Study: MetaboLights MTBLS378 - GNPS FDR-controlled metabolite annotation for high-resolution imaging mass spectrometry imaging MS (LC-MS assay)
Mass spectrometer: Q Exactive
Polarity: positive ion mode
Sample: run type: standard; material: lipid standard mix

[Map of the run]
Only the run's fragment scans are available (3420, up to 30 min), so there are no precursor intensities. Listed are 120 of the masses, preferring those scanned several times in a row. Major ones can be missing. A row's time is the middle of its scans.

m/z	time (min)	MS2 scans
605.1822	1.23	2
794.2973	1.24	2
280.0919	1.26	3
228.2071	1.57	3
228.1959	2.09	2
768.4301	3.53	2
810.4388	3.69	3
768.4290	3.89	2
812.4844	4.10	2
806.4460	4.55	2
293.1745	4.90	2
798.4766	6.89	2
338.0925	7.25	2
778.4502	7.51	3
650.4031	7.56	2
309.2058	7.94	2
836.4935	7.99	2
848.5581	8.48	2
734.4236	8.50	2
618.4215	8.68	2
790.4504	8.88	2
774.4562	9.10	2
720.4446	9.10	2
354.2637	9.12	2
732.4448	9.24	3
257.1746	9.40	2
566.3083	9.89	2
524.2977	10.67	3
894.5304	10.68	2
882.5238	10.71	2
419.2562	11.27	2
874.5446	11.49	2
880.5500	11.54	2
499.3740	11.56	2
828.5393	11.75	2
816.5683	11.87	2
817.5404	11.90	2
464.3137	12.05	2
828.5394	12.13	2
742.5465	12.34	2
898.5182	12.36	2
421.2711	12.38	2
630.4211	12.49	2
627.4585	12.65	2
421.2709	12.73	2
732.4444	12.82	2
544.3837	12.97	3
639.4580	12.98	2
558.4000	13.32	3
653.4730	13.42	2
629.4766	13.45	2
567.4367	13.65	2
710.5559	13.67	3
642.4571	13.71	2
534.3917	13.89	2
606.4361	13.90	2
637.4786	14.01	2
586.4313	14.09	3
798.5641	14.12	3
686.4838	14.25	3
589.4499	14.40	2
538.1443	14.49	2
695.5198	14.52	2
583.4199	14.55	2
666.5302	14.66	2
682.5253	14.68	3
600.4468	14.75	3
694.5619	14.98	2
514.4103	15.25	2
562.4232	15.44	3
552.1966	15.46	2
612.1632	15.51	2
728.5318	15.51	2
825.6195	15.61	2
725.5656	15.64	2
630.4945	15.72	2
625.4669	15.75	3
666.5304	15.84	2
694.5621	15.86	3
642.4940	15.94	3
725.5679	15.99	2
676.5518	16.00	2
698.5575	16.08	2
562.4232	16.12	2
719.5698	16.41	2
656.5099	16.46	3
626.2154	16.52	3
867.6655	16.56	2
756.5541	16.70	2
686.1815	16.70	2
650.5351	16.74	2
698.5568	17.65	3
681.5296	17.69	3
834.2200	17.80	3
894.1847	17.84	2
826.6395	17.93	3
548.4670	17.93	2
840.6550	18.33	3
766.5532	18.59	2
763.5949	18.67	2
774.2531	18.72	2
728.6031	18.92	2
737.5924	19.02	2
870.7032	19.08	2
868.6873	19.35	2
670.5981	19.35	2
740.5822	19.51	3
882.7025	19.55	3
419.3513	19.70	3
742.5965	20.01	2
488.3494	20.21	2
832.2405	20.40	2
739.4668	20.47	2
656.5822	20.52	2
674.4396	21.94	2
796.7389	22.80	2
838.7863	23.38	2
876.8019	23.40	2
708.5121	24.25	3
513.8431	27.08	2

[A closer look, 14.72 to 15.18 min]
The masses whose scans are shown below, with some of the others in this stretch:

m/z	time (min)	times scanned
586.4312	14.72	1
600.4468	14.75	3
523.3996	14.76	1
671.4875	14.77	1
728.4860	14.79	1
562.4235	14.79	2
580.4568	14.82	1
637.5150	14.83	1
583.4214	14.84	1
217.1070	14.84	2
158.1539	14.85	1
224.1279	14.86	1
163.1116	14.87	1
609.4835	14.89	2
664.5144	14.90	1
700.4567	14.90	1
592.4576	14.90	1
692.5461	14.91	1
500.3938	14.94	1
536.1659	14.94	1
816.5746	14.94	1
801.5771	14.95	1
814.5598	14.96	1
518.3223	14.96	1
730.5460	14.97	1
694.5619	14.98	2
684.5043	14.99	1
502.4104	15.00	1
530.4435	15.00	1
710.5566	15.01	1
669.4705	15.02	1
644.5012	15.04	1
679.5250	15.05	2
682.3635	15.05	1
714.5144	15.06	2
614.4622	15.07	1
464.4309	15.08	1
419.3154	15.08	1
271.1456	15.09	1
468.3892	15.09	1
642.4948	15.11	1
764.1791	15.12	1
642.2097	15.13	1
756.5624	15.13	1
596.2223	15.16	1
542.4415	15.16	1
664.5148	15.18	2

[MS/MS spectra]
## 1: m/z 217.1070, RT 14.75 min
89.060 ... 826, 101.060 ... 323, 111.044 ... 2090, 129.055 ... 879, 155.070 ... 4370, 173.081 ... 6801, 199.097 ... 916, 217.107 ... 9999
Tentatively Lactone G (AA-DEG), O=C1CCCCC(=O)OCCOCCO1 (C10H16O5, [M+H]+).
Fragment ions:
  m/z 217.107 precursor
  m/z 199.097 C10H15O4+ (H2O lost)
  m/z 173.081 C8H13O4+ (C2H4O lost)
  m/z 155.070 C8H11O3+ (C2H6O2 lost)
  m/z 129.055 C6H9O3+ (C4H8O2 lost)
  m/z 111.044 C6H7O2+
  m/z 101.060 C5H9O2+
  m/z 89.060 C4H9O2+
Chance of each structure for C10H16O5 [M+H]+:
  Lactone G (AA-DEG), O=C1CCCCC(=O)OCCOCCO1 62%
  other 38%

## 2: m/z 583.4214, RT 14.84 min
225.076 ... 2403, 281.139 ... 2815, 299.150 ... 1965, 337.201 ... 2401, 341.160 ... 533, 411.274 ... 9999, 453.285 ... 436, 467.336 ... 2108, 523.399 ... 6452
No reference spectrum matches. Candidate ion formulas, none certain: C33H59O8+, score 0.37. Mass differences fit C2H4O2 to 523.399.

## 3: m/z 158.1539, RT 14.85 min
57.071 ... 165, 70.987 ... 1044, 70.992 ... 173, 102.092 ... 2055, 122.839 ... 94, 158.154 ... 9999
Tentative composition C9H20NO+.
Fragment ions:
  m/z 158.154 precursor
  m/z 102.092 C5H12NO+ (C4H8 lost)
  m/z 57.071 C4H9+

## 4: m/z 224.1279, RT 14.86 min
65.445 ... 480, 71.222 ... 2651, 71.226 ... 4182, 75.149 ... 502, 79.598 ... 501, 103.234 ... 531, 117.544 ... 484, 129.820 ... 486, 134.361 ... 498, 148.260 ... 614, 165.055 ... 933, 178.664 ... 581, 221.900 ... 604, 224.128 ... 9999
Tentative composition C12H18NO3+. A better scan would help confirm this.

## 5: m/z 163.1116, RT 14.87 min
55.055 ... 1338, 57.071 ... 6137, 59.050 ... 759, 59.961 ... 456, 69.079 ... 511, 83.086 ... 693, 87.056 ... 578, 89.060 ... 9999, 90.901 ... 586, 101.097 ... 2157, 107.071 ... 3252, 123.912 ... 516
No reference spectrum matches. Formula: undetermined. By mass alone: 101.097 C6H13O+, 83.086 C6H11+.

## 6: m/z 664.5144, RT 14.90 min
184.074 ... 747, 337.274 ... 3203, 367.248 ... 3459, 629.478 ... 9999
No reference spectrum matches. Candidate ion formulas, none certain: C37H71NNaO7+, score 0.11.

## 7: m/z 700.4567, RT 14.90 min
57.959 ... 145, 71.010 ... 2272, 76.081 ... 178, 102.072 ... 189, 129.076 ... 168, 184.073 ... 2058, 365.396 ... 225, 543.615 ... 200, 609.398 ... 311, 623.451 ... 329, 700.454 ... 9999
Tentative composition C37H67NO9P+.

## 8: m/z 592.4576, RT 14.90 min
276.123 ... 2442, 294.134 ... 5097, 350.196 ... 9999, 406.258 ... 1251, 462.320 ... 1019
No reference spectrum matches. Candidate ion formulas, none certain: C35H62NO6+, score 0.34.

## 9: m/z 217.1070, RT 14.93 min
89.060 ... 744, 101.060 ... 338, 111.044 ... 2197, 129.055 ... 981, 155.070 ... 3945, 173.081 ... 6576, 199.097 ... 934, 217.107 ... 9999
Tentatively Lactone G (AA-DEG), O=C1CCCCC(=O)OCCOCCO1 (C10H16O5, [M+H]+).
Fragment ions:
  m/z 217.107 precursor
  m/z 199.097 C10H15O4+ (H2O lost)
  m/z 173.081 C8H13O4+ (C2H4O lost)
  m/z 155.070 C8H11O3+ (C2H6O2 lost)
  m/z 129.055 C6H9O3+ (C4H8O2 lost)
  m/z 111.044 C6H7O2+
  m/z 101.060 C5H9O2+
  m/z 89.060 C4H9O2+
Chance of each structure for C10H16O5 [M+H]+:
  Lactone G (AA-DEG), O=C1CCCCC(=O)OCCOCCO1 62%
  other 38%

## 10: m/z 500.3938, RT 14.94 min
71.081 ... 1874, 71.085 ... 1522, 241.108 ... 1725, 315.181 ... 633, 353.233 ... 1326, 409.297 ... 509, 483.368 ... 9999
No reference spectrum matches. Candidate ion formulas, none certain: C26H55NNaO6+, score 0.14. By mass alone: 71.085 C5H11+.

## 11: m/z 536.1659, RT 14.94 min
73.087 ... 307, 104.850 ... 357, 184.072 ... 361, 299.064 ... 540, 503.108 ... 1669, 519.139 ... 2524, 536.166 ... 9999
Reads as siloxane background ion. A better scan would help confirm this.

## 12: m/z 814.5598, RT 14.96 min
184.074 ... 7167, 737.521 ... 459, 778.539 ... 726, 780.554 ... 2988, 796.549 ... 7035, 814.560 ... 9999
Tentative composition C44H81NO10P+.
Fragment ions:
  m/z 814.560 precursor
  m/z 796.549 C44H79NO9P+ (H2O lost)
  m/z 778.539 C44H77NO8P+ (2 H2O lost)

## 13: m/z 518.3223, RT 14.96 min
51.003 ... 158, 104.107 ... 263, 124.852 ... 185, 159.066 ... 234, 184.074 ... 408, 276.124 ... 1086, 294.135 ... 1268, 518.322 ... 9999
Tentative composition C24H50NNaO7P+. A better scan would help confirm this.

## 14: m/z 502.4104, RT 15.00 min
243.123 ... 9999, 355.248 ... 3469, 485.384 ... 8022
C28H56NO6+; most likely C28H52O6 as [M+NH4]+. No structure assigned. A better scan would help confirm this.
Fragment ions:
  m/z 485.384 C28H53O6+ (NH3 lost)
  m/z 243.123 C12H19O5+

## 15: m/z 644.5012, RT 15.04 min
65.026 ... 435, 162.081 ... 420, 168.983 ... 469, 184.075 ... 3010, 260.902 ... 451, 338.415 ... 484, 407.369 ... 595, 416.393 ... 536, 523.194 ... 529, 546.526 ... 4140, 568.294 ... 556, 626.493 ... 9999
A weak lead: CerP 36:2;O2, C36H70NO6P, [M+H]+. A better scan would help confirm this.
Fragment ions:
  m/z 626.493 C36H69NO5P+ (H2O lost)
  m/z 546.526 C36H68NO2+ (H3PO4 lost)

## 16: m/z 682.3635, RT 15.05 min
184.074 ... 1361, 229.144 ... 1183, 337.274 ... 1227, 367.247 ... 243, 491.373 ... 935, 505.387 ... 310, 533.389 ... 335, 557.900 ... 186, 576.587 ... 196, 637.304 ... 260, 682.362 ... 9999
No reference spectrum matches. Candidate ion formulas, none certain: C35H56NO10S+, score 0.09. Mass differences fit C2H7N to 637.304.

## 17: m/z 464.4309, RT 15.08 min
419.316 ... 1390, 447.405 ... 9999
C26H58NO5+; most likely C26H54O5 as [M+NH4]+. No structure assigned. Likely class: Organooxygen compounds.
Fragment ions:
  m/z 447.405 C26H55O5+ (NH3 lost)
Chance of each structure for C26H54O5 [M+NH4]+:
  2-[2-[2-(2-octadecoxyethoxy)ethoxy]ethoxy]ethanol, CCCCCCCCCCCCCCCCCCOCCOCCOCCOCCO 46%
  other 54%

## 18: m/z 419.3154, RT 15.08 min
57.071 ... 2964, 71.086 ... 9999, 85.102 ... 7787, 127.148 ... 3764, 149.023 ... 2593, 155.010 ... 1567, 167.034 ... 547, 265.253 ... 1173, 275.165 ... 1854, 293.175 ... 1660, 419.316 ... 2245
C26H43O4+; most likely C26H42O4 as [M+H]+. No structure assigned. Likely class: Benzene and substituted derivatives.
Fragment ions:
  m/z 419.316 precursor
  m/z 293.175 C17H25O4+
  m/z 275.165 C17H23O3+
  m/z 265.253 C18H33O+
  m/z 167.034 C8H7O4+
  m/z 149.023 C8H5O3+
  m/z 127.148 C9H19+
  m/z 85.102 C6H13+
  m/z 71.086 C5H11+
  m/z 57.071 C4H9+

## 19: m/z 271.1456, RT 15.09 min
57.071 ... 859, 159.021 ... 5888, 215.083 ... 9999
C14H24O3P+; most likely C14H23O3P as [M+H]+. No structure assigned. Likely class: Benzene and substituted derivatives.
Fragment ions:
  m/z 215.083 C10H16O3P+ (C4H8 lost)
  m/z 159.021 C6H8O3P+
  m/z 57.071 C4H9+
Chance of each structure for C14H23O3P [M+H]+:
  (2,4-ditert-butylphenyl) dihydrogen phosphite, CC(C)(C)c1ccc(OP(O)O)c(C(C)(C)C)c1 19%
  other 81%

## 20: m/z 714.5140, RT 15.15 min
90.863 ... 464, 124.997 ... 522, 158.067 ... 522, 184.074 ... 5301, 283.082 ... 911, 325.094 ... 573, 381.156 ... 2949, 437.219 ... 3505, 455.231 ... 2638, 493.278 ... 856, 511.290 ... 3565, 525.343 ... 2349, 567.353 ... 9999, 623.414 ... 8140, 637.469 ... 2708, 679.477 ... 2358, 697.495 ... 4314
Level 4: C39H73NO8P+.

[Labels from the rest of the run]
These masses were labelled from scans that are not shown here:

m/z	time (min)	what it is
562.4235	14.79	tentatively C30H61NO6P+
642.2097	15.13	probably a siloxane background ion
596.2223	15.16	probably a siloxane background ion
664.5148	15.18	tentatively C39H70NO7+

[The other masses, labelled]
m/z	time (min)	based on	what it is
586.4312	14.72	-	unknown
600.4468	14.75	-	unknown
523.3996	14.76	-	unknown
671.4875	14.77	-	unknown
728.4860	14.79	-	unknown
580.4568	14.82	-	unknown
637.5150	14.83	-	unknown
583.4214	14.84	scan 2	unknown
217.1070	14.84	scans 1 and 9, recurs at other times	tentatively Lactone G (AA-DEG), C10H16O5 [M+H]+, usually a lab contaminant (perhaps background, or a peak's tail)
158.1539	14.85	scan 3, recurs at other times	tentatively C9H20NO+ (perhaps background, or a peak's tail)
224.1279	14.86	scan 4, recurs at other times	tentatively C12H18NO3+ (perhaps background, or a peak's tail)
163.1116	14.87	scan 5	unknown
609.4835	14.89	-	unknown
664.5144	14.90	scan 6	unknown
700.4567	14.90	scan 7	tentatively C37H67NO9P+
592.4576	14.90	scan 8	unknown
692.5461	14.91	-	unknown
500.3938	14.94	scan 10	unknown
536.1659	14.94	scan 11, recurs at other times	probably a siloxane background ion (perhaps background, or a peak's tail)
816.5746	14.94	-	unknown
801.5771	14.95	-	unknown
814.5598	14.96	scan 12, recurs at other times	tentatively C44H81NO10P+ (perhaps background, or a peak's tail)
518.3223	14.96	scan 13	tentatively C24H50NNaO7P+
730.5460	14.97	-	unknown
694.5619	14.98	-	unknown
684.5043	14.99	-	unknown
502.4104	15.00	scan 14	probably C28H52O6 [M+NH4]+
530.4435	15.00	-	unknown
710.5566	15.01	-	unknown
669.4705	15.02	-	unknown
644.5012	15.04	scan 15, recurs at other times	tentatively CerP 36:2;O2, C36H70NO6P [M+H]+ (perhaps background, or a peak's tail)
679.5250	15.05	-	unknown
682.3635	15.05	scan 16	unknown
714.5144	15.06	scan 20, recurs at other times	C39H73NO8P+ (perhaps background, or a peak's tail)
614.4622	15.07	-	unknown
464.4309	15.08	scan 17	probably C26H54O5 [M+NH4]+
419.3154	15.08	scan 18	probably C26H42O4 [M+H]+
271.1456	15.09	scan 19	probably C14H23O3P [M+H]+
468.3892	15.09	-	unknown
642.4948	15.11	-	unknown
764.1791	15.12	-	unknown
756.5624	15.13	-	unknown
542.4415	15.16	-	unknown